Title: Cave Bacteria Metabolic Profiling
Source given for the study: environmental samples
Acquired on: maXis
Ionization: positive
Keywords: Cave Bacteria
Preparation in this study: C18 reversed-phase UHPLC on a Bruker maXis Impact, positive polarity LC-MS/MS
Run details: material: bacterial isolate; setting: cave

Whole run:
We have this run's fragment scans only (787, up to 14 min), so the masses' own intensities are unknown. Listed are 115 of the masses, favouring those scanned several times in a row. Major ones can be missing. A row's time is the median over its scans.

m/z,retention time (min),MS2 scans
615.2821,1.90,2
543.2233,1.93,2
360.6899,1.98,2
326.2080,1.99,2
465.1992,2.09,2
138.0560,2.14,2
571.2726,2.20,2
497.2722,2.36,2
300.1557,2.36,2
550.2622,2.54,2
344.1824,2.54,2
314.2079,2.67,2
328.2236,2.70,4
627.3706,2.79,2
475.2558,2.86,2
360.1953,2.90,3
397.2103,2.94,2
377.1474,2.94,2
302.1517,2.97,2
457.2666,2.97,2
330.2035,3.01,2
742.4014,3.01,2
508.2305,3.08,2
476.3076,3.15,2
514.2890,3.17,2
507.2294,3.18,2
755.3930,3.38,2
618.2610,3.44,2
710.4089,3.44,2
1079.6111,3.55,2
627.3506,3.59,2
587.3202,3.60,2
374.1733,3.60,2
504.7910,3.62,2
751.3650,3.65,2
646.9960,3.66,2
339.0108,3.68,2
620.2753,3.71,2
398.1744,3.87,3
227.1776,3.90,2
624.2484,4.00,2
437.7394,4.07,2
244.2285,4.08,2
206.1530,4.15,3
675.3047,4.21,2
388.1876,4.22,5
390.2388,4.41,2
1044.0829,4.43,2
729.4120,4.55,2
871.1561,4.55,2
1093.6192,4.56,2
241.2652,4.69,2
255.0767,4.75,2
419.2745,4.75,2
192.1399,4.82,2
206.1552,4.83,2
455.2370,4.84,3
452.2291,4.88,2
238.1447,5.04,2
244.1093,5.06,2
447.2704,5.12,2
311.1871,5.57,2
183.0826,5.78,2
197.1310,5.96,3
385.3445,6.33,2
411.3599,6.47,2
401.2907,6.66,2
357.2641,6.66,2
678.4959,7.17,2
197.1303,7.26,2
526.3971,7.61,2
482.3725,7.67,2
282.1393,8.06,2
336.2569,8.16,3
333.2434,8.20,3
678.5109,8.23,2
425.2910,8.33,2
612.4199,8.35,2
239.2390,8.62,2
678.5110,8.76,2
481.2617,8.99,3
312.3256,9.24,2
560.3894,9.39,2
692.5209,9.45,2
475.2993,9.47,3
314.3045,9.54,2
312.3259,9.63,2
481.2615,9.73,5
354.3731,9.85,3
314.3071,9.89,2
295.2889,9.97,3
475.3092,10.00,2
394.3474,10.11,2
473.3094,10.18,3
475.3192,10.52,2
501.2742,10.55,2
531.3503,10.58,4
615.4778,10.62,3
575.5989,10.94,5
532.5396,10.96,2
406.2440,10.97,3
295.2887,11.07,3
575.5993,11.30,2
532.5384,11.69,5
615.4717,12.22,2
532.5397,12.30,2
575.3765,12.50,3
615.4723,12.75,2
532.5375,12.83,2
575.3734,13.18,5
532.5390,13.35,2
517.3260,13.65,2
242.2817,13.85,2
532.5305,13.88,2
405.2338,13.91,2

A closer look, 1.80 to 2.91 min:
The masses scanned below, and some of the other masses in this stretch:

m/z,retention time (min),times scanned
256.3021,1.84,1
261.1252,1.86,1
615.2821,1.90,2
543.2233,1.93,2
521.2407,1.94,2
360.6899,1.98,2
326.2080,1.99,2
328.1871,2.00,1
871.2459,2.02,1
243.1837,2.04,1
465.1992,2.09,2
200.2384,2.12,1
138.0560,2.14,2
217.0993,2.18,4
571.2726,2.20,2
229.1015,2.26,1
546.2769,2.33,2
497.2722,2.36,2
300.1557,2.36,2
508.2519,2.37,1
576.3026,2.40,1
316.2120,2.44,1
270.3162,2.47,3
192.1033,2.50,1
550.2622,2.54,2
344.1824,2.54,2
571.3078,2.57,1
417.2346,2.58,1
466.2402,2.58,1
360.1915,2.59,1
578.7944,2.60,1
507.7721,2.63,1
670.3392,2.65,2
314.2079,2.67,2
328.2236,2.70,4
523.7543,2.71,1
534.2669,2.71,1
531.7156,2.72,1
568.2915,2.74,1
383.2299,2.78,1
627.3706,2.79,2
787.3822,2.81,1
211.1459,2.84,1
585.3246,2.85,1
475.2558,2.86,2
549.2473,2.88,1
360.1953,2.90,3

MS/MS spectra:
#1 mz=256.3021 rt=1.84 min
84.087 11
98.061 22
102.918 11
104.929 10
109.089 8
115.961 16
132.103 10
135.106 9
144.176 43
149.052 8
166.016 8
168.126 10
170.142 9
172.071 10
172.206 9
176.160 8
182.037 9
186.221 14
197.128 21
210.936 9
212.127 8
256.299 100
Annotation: Low-mass fragments fit 172.206 C11H26N+, 144.176 C9H22N+. Formula: undetermined. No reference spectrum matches.

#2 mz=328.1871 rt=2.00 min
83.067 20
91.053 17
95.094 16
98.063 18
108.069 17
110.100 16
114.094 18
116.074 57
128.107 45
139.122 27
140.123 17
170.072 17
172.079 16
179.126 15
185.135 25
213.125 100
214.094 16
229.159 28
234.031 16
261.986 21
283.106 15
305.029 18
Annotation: Formula: undetermined. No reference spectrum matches.

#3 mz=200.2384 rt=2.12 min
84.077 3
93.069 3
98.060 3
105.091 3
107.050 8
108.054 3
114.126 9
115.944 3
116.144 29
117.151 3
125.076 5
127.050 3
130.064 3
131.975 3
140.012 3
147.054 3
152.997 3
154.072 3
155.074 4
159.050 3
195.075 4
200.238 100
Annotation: Low-mass fragments fit 116.144 C7H18N+. Formula: undetermined. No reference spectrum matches.

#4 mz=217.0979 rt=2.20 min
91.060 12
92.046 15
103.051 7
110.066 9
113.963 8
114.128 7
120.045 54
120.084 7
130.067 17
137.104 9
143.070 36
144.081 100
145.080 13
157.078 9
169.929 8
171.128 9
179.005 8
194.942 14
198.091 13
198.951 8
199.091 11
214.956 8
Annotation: Tentative composition C12H13N2O2+. Confidence 0.69.

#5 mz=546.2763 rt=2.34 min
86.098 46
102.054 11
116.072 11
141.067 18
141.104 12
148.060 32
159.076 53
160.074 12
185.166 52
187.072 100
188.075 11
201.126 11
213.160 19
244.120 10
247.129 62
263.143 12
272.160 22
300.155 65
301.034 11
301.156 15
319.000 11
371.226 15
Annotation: Assigned ions: 247.129 C10H19N2O5+, 187.072 C7H11N2O4+, 185.166 C10H21N2O+, 159.076 C6H11N2O3+. Ion C23H40N5O10+, likely [M+H]+ of C23H39N5O10; structure open. Confidence 0.96.

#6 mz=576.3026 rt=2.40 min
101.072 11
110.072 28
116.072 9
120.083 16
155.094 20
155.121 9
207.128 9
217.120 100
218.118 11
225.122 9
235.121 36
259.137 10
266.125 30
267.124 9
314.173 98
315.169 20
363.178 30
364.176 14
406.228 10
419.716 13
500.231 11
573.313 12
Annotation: Low-mass fragments fit 116.072 C5H10NO2+, 101.072 C4H9N2O+. Formula: undetermined. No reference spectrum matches.

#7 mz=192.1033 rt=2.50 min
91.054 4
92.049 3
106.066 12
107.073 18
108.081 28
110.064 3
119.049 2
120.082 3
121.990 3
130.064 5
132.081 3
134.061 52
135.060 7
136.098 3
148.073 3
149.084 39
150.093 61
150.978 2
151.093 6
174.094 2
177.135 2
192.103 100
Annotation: Assigned ions: 150.093 C9H12NO+, 134.061 C8H8NO+, 130.064 C9H8N+, 108.081 C7H10N+, 106.066 C7H8N+, 91.054 C7H7+. Composition C11H14NO2+; not identified further. Confidence 1.00. Class: Pyridines and derivatives.

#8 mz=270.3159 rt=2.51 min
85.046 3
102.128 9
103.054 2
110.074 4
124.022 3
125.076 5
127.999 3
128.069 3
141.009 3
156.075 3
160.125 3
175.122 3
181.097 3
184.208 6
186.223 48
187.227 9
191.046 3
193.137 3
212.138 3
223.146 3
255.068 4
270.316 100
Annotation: Composition C18H40N+; not identified further. Confidence 0.96. Class: Organonitrogen compounds.

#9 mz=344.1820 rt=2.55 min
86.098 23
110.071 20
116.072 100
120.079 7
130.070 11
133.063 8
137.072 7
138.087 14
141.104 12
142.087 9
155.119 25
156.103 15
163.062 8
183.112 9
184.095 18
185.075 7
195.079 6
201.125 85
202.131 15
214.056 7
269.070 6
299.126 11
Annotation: Neutral losses: C2H7N to 299.126, C8H13NO5 to 141.104. Fragments: 155.119 C8H15N2O+, 116.072 C5H10NO2+, 86.098 C5H12N+. Tentatively Asp-Ile-Pro, CCC(C)C(NC(=O)C(N)CC(=O)O)C(=O)N1CCCC1C(=O)O or a related isomer (C15H25N3O6, [M+H]+). Confidence 0.51. Class: Carboxylic acids and derivatives.
Structure candidates for C15H25N3O6 [M+H]+, most likely first: Asp-Ile-Pro, CCC(C)C(NC(=O)C(N)CC(=O)O)C(=O)N1CCCC1C(=O)O (0.38) | Asp-Leu-Pro, CC(C)CC(NC(=O)C(N)CC(=O)O)C(=O)N1CCCC1C(=O)O (0.04) | other (0.58)

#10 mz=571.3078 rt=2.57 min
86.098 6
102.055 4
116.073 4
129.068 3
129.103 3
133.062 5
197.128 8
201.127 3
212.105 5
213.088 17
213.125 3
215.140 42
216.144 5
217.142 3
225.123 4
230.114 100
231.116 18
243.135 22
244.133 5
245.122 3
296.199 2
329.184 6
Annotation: Fragments: 244.133 C15H18NO2+, 230.114 C9H16N3O4+, 215.140 C10H19N2O3+, 197.128 C10H17N2O2+, 133.062 C4H9N2O3+, 86.098 C5H12N+. Ion C25H43N6O9+, likely [M+H]+ of C25H42N6O9; structure open. Confidence 0.96. Class: Polypeptides.
Structure candidates for C25H42N6O9 [M+H]+, most likely first: CCC(C)C(NC(=O)C(N)CCC(=O)O)C(=O)NC(C(=O)N1CCCC1C(=O)NC(CC(N)=O)C(=O)O)C(C)C (0.49) | other (0.51)

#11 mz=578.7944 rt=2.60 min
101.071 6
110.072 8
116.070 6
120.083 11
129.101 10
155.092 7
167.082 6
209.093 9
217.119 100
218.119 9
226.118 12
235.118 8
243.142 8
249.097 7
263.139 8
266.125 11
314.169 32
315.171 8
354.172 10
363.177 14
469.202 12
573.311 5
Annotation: Low-mass fragments fit 116.070 C5H10NO2+, 101.071 C4H9N2O+. Formula: undetermined. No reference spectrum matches.

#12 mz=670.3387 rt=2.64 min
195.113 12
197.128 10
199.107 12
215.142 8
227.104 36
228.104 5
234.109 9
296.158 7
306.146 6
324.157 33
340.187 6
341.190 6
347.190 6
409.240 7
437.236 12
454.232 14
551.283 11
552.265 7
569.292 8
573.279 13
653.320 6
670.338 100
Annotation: Fragment formulas: 573.279 C25H41N4O11+, 199.107 C9H15N2O3+, 195.113 C10H15N2O2+. Ion C29H48N7O11+, likely [M+H]+ of C29H47N7O11; structure open. Confidence 0.97. Class: Polypeptides.

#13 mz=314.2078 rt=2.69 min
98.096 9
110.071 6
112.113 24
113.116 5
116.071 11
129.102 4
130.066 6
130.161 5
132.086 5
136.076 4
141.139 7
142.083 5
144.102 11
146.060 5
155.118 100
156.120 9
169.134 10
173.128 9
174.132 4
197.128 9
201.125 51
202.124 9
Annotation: Composition C15H28N3O4+; not identified further. Confidence 0.99. Class: Carboxylic acids and derivatives.

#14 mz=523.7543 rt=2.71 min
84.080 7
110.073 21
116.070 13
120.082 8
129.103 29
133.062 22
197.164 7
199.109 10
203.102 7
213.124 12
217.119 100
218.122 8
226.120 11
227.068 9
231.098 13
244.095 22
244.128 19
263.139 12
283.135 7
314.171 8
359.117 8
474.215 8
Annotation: Low-mass fragments fit 116.070 C5H10NO2+, 84.080 C5H10N+. Formula: undetermined. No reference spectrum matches.

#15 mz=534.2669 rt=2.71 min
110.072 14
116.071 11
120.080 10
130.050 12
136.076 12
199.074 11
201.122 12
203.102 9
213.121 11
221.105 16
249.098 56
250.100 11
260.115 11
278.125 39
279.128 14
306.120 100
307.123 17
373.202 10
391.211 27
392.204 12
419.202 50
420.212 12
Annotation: Ion C24H36N7O7+, likely [M+H]+ of C24H35N7O7; structure open. Confidence 0.97. Class: Polypeptides.

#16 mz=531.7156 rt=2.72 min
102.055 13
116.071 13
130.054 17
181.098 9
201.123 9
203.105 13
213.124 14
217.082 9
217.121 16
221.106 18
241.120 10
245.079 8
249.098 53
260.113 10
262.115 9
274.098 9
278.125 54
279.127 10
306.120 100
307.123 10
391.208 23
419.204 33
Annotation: Low-mass fragments fit 116.071 C5H10NO2+, 102.055 C4H8NO2+. Formula: undetermined. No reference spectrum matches.

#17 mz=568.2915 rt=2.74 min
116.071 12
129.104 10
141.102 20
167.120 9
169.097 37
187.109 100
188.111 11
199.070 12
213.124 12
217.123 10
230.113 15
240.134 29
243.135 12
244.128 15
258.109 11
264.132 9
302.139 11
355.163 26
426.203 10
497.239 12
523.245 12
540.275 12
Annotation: Low-mass fragments fit 129.104 C6H13N2O+, 116.071 C5H10NO2+. Formula: undetermined. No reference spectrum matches.

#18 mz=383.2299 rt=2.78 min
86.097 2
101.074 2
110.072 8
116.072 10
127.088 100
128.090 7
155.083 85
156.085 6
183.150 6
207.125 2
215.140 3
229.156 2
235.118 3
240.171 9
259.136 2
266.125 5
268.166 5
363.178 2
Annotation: Assigned product ions: 240.171 C12H22N3O2+, 183.150 C10H19N2O+, 155.083 C7H11N2O2+, 127.088 C6H11N2O+, 116.072 C5H10NO2+, 110.072 C5H8N3+. Ion C18H31N4O5+, likely [M+H]+ of C18H30N4O5; structure open. Confidence 0.98. Class: Polypeptides.
Structure candidates for C18H30N4O5 [M+H]+, most likely first: CCC(C)C(NC(=O)C1CCCN1C(=O)CN)C(=O)N1CCCC1C(=O)O (0.18) | CC(C)CC(NC(=O)C1CCCN1C(=O)CN)C(=O)N1CCCC1C(=O)O (in silico) (0.08) | other (0.74)

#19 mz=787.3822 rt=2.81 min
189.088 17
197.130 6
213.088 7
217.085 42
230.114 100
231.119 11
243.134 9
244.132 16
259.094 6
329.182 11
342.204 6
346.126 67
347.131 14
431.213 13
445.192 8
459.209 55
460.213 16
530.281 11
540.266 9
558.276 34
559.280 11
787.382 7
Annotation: Ion C33H55N8O14+, likely [M+H]+ of C33H54N8O14; structure open. Confidence 0.71.

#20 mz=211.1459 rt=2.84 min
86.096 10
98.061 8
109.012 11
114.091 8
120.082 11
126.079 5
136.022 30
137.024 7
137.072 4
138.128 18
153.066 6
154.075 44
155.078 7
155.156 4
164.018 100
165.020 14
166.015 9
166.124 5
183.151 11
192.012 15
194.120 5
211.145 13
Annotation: Neutral losses: CO to 183.151, C3H9NO2 to 120.082. Assigned ions: 183.151 C10H19N2O+, 138.128 C9H16N+, 120.082 C8H10N+, 114.091 C6H12NO+, 98.061 C5H8NO+, 86.096 C5H12N+. Composition C11H19N2O2+; not identified further. Some main peaks are unassigned, so the spectrum may be mixed.

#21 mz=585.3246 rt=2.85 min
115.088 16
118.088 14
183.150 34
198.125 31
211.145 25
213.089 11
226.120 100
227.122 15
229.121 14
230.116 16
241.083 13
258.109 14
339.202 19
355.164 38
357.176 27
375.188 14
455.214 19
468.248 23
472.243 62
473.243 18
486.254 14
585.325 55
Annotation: Ion C26H45N6O9+, likely [M+H]+ of C26H44N6O9; structure open. Confidence 0.99.
Structure candidates for C26H44N6O9 [M+H]+, most likely first: CC(C)CC(N)C(=O)N1CCCC1C(=O)NC(CCC(N)=O)C(=O)NC(CCC(=O)O)C(=O)NC(C(=O)O)C(C)C (in silico) (0.11) | CCC(C)C(N)C(=O)N1CCCC1C(=O)NC(CCC(N)=O)C(=O)NC(CCC(=O)O)C(=O)NC(C(=O)O)C(C)C (in silico) (0.06) | other (0.83)

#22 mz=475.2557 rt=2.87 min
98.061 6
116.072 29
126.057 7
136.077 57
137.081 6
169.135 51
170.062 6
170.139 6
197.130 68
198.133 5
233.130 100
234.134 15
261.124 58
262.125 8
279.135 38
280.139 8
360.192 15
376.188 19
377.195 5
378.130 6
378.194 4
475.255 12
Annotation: Peaks explained: 261.124 C14H17N2O3+, 233.130 C13H17N2O2+, 136.077 C8H10NO+. Ion C24H35N4O6+, likely [M+H]+ of C24H34N4O6; structure open. Confidence 0.97. Class: Polypeptides.
Structure candidates for C24H34N4O6 [M+H]+, most likely first: CC(C)C(N)C(=O)N1CCCC1C(=O)NC(Cc1ccc(O)cc1)C(=O)N1CCCC1C(=O)O (in silico) (0.23) | other (0.77)

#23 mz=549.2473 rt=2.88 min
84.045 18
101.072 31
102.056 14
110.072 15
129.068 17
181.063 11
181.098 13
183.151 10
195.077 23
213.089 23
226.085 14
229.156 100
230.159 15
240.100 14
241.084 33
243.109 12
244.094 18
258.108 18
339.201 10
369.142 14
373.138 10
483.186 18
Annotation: Low-mass fragments fit 102.056 C4H8NO2+, 101.072 C4H9N2O+, 84.045 C4H6NO+. Formula: undetermined. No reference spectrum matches.

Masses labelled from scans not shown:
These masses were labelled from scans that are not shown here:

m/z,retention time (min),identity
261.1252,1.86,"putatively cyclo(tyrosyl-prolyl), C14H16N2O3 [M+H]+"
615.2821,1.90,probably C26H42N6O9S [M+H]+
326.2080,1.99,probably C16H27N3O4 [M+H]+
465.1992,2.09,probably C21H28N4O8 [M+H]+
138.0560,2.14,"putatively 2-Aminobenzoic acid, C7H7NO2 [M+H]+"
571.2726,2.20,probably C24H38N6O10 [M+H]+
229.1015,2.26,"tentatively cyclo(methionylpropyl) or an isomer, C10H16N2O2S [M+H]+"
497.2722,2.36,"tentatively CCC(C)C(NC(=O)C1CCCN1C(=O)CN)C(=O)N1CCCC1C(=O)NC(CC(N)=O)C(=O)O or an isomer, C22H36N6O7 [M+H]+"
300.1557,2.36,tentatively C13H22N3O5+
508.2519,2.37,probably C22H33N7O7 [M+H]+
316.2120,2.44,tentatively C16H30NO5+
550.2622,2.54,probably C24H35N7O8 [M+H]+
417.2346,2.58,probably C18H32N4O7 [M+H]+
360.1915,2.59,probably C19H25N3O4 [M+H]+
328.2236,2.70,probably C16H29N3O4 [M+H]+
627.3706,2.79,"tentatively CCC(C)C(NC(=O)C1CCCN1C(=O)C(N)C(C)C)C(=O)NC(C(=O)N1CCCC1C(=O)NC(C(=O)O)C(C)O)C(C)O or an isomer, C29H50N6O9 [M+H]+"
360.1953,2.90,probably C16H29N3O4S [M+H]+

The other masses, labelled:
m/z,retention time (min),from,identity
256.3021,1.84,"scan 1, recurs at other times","no label (perhaps background, or a peak's tail)"
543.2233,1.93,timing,probably [2M+Na]+ of the molecule that gives 261.1252 (putatively cyclo(tyrosyl-prolyl))
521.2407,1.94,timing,probably [2M+H]+ of the molecule that gives 261.1252 (putatively cyclo(tyrosyl-prolyl))
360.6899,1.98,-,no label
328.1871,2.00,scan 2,no label
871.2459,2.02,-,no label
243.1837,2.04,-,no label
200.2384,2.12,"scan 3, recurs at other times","no label (perhaps background, or a peak's tail)"
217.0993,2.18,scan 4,tentatively C12H13N2O2+
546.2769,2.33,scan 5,probably C23H39N5O10 [M+H]+
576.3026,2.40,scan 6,no label
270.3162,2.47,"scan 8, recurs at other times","C18H40N+ (perhaps background, or a peak's tail)"
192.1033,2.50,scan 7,C11H14NO2+
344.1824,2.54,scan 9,"tentatively Asp-Ile-Pro or an isomer, C15H25N3O6 [M+H]+"
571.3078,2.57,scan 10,probably C25H42N6O9 [M+H]+
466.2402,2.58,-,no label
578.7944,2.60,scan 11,no label
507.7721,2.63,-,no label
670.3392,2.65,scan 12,probably C29H47N7O11 [M+H]+
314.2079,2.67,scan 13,C15H28N3O4+
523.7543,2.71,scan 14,no label
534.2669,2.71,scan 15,probably C24H35N7O7 [M+H]+
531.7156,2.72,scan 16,no label
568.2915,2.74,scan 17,no label
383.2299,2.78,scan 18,probably C18H30N4O5 [M+H]+
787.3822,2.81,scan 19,probably C33H54N8O14 [M+H]+
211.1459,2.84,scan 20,probably C11H19N2O2+ (the spectrum may be mixed)
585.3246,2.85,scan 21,probably C26H44N6O9 [M+H]+
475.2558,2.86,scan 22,probably C24H34N4O6 [M+H]+
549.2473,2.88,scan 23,no label

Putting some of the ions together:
- At 1.86 min, 3 masses probably come from one molecule, putatively cyclo(tyrosyl-prolyl) (C14H16N2O3): 261.1252 [M+H]+, 521.2407 [2M+H]+ and 543.2233 [2M+Na]+.